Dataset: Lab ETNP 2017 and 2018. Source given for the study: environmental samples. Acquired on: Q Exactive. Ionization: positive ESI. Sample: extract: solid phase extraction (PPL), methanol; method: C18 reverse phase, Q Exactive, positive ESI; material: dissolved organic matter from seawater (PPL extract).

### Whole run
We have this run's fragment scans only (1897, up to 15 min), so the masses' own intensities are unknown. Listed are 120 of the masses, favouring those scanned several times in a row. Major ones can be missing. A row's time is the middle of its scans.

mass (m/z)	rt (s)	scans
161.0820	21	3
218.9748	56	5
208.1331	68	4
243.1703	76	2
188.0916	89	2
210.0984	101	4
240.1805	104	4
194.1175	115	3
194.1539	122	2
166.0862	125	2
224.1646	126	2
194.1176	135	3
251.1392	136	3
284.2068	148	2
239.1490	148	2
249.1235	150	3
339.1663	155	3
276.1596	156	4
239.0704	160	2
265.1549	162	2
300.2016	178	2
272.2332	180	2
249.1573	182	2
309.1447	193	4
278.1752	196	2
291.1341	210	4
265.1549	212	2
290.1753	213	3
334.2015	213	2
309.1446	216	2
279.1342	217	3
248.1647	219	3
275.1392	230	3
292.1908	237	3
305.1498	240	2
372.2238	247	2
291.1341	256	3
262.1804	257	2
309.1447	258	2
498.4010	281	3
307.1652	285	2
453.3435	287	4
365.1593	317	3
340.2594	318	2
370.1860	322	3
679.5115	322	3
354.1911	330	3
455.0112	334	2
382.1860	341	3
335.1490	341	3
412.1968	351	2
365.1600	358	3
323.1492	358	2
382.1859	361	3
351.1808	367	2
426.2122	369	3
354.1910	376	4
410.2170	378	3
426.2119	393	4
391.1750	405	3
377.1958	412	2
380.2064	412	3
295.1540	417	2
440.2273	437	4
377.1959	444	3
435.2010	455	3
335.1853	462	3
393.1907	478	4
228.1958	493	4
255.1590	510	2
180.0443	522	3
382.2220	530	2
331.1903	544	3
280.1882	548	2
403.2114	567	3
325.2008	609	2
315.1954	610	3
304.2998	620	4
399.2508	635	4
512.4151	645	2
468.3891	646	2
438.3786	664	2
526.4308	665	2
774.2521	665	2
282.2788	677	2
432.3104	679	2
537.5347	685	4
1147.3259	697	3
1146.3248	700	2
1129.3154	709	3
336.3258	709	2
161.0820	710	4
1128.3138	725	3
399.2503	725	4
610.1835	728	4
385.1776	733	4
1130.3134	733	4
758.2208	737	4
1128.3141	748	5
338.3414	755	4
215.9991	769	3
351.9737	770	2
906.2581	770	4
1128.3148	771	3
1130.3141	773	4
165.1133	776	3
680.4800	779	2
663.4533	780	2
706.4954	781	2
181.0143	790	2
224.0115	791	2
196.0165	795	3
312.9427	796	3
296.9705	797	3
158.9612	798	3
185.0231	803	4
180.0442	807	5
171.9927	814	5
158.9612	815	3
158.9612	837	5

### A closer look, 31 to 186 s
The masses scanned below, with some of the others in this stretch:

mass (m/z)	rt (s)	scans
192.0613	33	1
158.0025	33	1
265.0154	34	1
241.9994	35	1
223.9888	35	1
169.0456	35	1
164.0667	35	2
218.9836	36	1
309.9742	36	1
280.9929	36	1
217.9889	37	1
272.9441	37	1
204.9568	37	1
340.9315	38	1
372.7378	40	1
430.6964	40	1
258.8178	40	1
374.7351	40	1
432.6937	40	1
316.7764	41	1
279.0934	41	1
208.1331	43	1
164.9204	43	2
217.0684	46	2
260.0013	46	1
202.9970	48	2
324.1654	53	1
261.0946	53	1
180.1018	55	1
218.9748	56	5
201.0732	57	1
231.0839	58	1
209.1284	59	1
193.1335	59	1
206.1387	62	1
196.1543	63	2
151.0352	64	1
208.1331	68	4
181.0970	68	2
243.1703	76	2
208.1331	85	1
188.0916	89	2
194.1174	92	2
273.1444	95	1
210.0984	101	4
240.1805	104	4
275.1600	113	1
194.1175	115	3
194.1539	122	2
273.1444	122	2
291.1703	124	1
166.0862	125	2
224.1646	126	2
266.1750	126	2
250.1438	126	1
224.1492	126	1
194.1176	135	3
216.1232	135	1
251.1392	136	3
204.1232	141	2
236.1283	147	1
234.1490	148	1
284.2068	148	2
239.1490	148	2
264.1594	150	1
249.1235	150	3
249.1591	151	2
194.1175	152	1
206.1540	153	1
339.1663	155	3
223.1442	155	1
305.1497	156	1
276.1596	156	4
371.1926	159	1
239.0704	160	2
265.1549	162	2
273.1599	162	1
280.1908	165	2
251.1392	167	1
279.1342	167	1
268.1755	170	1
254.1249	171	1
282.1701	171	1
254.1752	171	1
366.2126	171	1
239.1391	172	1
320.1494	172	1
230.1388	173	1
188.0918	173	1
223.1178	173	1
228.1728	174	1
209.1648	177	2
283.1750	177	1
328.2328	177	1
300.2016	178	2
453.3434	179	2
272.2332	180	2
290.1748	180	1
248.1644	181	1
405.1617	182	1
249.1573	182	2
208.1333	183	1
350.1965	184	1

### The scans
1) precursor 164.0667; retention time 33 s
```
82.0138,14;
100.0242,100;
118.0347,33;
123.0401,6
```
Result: Reads as magnesium adduct ion (MgC6H10N3O+).

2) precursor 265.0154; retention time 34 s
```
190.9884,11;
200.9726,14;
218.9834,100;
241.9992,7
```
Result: Reads as metal adduct ion.

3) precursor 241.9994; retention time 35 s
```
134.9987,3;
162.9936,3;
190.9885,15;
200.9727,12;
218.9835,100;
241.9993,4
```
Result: Reads as inorganic or metal-containing ion.

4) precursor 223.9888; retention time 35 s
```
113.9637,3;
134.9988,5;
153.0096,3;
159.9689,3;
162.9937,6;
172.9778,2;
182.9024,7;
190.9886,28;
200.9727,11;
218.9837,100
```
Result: Reads as metal adduct ion.

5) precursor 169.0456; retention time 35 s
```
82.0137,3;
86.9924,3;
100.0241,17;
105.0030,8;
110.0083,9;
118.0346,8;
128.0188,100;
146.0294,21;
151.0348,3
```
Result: Reads as magnesium adduct ion (MgC5H9N2O3+).

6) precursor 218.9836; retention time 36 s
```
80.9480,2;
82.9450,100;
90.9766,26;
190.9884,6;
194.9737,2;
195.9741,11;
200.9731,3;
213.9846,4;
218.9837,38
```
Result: Reads as inorganic or metal-containing ion.

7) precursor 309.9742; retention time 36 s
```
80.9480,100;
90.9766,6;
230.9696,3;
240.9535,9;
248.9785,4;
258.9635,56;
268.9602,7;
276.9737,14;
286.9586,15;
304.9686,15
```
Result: Reads as inorganic or metal-containing ion.

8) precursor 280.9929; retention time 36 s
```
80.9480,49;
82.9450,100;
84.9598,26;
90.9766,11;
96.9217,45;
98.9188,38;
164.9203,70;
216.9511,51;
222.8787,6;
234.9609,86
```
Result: Reads as inorganic or metal-containing ion.

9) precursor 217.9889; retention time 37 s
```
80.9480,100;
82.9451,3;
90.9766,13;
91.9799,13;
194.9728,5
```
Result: Reads as inorganic or metal-containing ion.

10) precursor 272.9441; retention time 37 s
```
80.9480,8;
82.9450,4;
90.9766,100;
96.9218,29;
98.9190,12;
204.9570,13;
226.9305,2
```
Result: Reads as inorganic or metal-containing ion.

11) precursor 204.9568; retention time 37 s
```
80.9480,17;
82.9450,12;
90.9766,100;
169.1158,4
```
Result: Reads as inorganic or metal-containing ion.

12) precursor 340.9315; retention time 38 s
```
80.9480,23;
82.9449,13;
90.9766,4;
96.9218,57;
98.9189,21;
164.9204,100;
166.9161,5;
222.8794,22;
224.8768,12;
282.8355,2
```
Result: Reads as inorganic or metal-containing ion.

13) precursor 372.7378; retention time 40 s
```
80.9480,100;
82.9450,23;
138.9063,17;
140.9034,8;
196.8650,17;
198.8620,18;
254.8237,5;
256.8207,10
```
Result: Reads as inorganic or metal-containing ion.

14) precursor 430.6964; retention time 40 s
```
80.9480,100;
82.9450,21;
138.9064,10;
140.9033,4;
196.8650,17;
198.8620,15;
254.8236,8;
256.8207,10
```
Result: Reads as inorganic or metal-containing ion.

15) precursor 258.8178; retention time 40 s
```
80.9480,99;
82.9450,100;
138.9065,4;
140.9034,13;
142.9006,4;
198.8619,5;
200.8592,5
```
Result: Reads as inorganic or metal-containing ion.

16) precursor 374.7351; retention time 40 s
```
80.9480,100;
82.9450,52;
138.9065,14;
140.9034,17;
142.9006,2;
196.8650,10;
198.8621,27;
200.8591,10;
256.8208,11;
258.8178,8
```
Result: Reads as inorganic or metal-containing ion.

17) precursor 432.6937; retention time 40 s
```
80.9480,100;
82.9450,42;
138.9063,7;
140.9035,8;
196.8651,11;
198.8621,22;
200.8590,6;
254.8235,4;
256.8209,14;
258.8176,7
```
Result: Reads as inorganic or metal-containing ion.

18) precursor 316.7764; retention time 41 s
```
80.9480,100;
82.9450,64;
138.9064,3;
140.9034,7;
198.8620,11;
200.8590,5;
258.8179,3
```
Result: Reads as inorganic or metal-containing ion.

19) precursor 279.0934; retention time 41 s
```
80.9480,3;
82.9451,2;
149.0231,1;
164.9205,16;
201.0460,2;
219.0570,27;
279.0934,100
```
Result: Ion formula C18H16OP+; adduct and structure open.

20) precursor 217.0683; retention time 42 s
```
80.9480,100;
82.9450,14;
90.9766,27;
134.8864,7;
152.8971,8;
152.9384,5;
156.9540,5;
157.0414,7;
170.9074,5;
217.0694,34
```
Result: Reads as inorganic or metal-containing ion.

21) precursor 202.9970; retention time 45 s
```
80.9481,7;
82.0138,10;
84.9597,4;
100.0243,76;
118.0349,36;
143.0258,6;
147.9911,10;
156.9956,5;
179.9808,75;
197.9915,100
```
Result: Reads as magnesium adduct ion (MgC4H7N2O4S+).

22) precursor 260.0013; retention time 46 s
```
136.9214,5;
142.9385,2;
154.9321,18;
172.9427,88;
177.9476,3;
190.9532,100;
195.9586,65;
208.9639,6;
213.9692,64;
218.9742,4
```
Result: Reads as inorganic or metal-containing ion.

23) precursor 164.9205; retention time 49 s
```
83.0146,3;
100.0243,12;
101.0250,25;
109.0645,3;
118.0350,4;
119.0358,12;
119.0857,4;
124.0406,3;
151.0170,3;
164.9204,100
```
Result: No formula scored well. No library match.

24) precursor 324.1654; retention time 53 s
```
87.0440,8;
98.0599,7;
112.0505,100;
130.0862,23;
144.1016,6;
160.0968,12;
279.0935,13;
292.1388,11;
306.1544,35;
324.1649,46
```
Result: Ion formula C13H26NO8+; adduct and structure open. This scan alone may not settle the call.

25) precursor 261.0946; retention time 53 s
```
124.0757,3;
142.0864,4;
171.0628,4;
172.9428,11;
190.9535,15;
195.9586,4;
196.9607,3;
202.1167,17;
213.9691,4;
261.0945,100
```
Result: Tentative composition C9H18NaO7+. This scan alone may not settle the call.

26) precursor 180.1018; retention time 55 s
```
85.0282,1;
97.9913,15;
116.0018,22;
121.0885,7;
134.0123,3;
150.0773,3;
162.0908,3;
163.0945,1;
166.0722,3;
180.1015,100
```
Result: Tentative composition C10H14NO2+.

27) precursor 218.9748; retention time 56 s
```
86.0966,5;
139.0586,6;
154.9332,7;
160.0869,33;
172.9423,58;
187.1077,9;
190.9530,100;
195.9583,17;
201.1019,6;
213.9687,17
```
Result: Reads as inorganic or metal-containing ion.

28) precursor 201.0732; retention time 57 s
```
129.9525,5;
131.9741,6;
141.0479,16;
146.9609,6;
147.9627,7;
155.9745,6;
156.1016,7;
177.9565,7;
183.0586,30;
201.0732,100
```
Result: Tentative composition C7H14NaO5+. The call may need more than this one scan.

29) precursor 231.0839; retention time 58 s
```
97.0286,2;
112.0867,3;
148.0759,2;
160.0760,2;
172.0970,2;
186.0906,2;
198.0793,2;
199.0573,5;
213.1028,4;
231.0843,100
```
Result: Tentative composition C8H16NaO6+. This scan alone may not settle the call.

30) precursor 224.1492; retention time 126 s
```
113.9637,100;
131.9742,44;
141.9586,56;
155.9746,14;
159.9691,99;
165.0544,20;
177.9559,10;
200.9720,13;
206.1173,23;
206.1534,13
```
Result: Tentative composition C9H22NO5+. This ion alone may not settle the call.

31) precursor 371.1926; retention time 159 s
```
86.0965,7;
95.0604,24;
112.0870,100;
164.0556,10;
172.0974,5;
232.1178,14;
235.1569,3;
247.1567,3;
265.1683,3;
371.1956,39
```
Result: Tentative composition C16H27N4O6+. This ion alone may not settle the call.
Peaks: 371.1956 C16H27N4O6+ precursor; 232.1178 C10H18NO5+; 172.0974 C8H14NO3+; 164.0556 C5H10NO5+; 112.0870 C5H10N3+; 95.0604 C5H7N2+; 86.0965 C5H12N+

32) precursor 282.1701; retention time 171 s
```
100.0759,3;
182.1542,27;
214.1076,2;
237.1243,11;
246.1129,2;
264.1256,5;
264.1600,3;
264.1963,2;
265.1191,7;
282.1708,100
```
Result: Tentative composition C15H24NO4+.
Peaks: 282.1708 C15H24NO4+ precursor; 264.1600 C15H22NO3+; 214.1076 C10H16NO4+; 182.1542 C11H20NO+; 100.0759 C5H10NO+

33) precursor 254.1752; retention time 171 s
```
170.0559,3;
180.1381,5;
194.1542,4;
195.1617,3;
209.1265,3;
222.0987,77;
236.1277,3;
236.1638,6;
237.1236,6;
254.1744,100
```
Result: Tentative composition C14H24NO3+.

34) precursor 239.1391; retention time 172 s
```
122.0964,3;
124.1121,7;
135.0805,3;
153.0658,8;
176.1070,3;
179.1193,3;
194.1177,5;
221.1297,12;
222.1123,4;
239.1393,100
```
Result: Ion formula C12H19N2O3+; adduct and structure open.
Peaks: 239.1393 C12H19N2O3+ precursor; 222.1123 C12H16NO3+; 194.1177 C11H16NO2+; 176.1070 C11H14NO+; 153.0658 C7H9N2O2+; 135.0805 C9H11O+; 124.1121 C8H14N+; 122.0964 C8H12N+

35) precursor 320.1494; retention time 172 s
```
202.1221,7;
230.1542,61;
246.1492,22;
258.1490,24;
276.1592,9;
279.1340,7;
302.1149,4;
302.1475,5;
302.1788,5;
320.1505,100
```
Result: C17H22NO5+; most likely C17H21NO5 as [M+H]+. No structure assigned.
Peaks: 320.1505 C17H22NO5+ precursor; 276.1592 C16H22NO3+; 258.1490 C16H20NO2+; 246.1492 C15H20NO2+; 230.1542 C15H20NO+; 202.1221 C13H16NO+

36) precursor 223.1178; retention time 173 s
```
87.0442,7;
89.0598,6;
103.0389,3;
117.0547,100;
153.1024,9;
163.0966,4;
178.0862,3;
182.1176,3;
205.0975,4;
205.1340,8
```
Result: C9H19O6+; most likely C9H18O6 as [M+H]+. No structure assigned. This scan alone may not settle the call.
Peaks: 117.0547 C5H9O3+; 89.0598 C4H9O2+; 87.0442 C4H7O2+

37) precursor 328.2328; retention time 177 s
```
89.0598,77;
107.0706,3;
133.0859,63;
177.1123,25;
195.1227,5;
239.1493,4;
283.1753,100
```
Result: Tentatively CCOCCOCCOCCOCCOCCOCCO (C14H30O7, [M+NH4]+). Class: Organooxygen compounds.
Peaks: 283.1753 C12H27O7+; 239.1493 C10H23O6+; 195.1227 C8H19O5+; 177.1123 C8H17O4+; 133.0859 C6H13O3+; 89.0598 C4H9O2+
Chance of each structure for C14H30O7 [M+NH4]+: CCOCCOCCOCCOCCOCCOCCO 0.63; other 0.37

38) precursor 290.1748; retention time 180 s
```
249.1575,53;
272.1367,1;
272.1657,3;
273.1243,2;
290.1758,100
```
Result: Ion formula C17H24NO3+; adduct and structure open. This scan alone may not settle the call.

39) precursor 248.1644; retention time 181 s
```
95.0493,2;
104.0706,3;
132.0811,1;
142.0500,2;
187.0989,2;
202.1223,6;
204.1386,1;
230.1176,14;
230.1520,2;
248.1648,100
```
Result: Tentative composition C15H22NO2+.

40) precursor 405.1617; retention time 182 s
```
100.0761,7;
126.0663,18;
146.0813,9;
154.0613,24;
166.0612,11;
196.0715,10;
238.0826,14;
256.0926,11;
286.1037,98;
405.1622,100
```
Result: Ranked ion formulas (unconfirmed): C15H25N4O9+ 0.57. Top candidate: [M+H]+ of C15H24N4O9. Assuming C15H25N4O9+: peaks explained: 286.1037 C11H16N3O6+, 256.0926 C10H14N3O5+, 238.0826 C10H12N3O4+, 196.0715 C8H10N3O3+, 166.0612 C7H8N3O2+, 154.0613 C6H8N3O2+, 146.0813 C6H12NO3+, 126.0663 C5H8N3O+, 100.0761 C5H10NO+. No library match.

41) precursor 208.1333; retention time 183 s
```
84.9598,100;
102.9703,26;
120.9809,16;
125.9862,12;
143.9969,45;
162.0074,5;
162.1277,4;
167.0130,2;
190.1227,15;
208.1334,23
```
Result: Ion formula C12H18NO2+; adduct and structure open. This scan alone may not settle the call. Some main peaks are unassigned, so the spectrum may be mixed.

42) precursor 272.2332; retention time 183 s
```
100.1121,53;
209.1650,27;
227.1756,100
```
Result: Mass differences fit C2H7N to 227.1756. Ranked ion formulas (unconfirmed): C14H30N3O2+ 0.84. Top candidate: [M+H]+ of C14H29N3O2. Assuming C14H30N3O2+: fragments: 227.1756 C12H23N2O2+, 209.1650 C12H21N2O+, 100.1121 C6H14N+. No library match.

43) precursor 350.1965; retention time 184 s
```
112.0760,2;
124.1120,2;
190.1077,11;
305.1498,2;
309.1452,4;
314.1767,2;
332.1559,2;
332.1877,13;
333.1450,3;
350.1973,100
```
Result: Tentative composition C19H28NO5+. This scan alone may not settle the call.

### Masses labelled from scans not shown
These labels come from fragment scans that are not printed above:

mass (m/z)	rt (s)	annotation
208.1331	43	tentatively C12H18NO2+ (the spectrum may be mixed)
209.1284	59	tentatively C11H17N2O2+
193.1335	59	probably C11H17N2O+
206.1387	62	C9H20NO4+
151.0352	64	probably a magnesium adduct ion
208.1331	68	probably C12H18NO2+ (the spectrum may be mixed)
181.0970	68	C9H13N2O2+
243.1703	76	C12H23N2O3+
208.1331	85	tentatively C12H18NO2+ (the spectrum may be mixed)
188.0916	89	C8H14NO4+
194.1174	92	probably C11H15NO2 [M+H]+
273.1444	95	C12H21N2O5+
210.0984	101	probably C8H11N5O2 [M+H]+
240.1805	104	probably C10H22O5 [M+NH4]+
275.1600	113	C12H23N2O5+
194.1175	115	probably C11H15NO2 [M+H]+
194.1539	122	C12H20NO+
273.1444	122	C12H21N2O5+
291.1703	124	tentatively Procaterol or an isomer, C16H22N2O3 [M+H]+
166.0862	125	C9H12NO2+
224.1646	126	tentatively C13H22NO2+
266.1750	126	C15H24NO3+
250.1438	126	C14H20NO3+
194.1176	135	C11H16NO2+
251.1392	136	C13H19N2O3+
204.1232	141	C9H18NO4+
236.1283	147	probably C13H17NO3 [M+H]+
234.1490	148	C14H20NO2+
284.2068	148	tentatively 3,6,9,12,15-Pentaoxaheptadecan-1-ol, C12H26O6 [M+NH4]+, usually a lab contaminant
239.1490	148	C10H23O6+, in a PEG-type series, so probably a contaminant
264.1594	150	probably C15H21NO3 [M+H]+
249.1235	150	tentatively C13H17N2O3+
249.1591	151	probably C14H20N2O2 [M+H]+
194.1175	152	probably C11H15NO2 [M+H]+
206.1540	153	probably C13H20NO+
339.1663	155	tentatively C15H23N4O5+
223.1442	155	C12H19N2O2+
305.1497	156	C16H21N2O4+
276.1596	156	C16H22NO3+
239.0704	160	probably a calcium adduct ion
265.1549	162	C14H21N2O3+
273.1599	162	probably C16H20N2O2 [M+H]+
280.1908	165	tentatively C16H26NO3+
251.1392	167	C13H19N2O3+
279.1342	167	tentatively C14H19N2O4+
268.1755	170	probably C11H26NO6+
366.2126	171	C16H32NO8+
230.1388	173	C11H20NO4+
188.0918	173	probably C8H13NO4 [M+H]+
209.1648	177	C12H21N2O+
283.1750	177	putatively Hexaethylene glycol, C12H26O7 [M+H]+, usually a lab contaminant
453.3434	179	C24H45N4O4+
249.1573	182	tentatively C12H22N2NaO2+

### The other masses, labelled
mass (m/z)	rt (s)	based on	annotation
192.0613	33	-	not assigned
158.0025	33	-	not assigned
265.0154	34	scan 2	probably a metal adduct ion
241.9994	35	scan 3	probably an inorganic or metal-containing ion
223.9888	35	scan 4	probably a metal adduct ion
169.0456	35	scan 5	probably a magnesium adduct ion
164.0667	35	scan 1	probably a magnesium adduct ion
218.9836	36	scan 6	probably an inorganic or metal-containing ion
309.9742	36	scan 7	probably an inorganic or metal-containing ion
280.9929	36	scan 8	probably an inorganic or metal-containing ion
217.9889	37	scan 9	probably an inorganic or metal-containing ion
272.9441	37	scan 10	probably an inorganic or metal-containing ion
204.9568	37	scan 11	probably an inorganic or metal-containing ion
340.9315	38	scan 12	probably an inorganic or metal-containing ion
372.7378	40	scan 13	probably an inorganic or metal-containing ion
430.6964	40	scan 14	probably an inorganic or metal-containing ion
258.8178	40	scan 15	probably an inorganic or metal-containing ion
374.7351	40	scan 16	probably an inorganic or metal-containing ion
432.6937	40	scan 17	probably an inorganic or metal-containing ion
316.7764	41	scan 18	probably an inorganic or metal-containing ion
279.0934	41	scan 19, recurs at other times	probably C18H16OP+ (perhaps background, or a peak's tail)
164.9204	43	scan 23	not assigned
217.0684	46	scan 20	probably an inorganic or metal-containing ion
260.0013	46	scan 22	probably an inorganic or metal-containing ion
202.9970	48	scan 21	probably a magnesium adduct ion
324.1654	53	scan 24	probably C13H26NO8+
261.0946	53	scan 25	tentatively C9H18NaO7+
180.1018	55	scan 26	tentatively C10H14NO2+
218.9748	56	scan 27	probably an inorganic or metal-containing ion
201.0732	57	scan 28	tentatively C7H14NaO5+
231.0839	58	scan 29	tentatively C8H16NaO6+
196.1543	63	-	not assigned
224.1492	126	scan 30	tentatively C9H22NO5+
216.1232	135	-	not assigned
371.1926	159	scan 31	tentatively C16H27N4O6+
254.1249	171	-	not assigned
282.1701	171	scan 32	tentatively C15H24NO4+
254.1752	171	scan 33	tentatively C14H24NO3+
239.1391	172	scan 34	C12H19N2O3+
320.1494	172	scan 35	probably C17H21NO5 [M+H]+
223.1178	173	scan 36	probably C9H18O6 [M+H]+
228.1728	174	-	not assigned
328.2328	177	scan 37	tentatively CCOCCOCCOCCOCCOCCOCCO, C14H30O7 [M+NH4]+, usually a lab contaminant
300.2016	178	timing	probably [M+NH4]+ of the molecule that gives 283.1750 (putatively Hexaethylene glycol), usually a lab contaminant
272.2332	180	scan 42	not assigned
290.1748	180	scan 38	probably C17H24NO3+
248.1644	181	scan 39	tentatively C15H22NO2+
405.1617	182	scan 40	not assigned
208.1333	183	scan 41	probably C12H18NO2+ (the spectrum may be mixed)
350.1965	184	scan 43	tentatively C19H28NO5+

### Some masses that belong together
- At 177 s, 2 masses probably come from one molecule, putatively Hexaethylene glycol (C12H26O7), usually a lab contaminant: 283.1750 [M+H]+ and 300.2016 [M+NH4]+.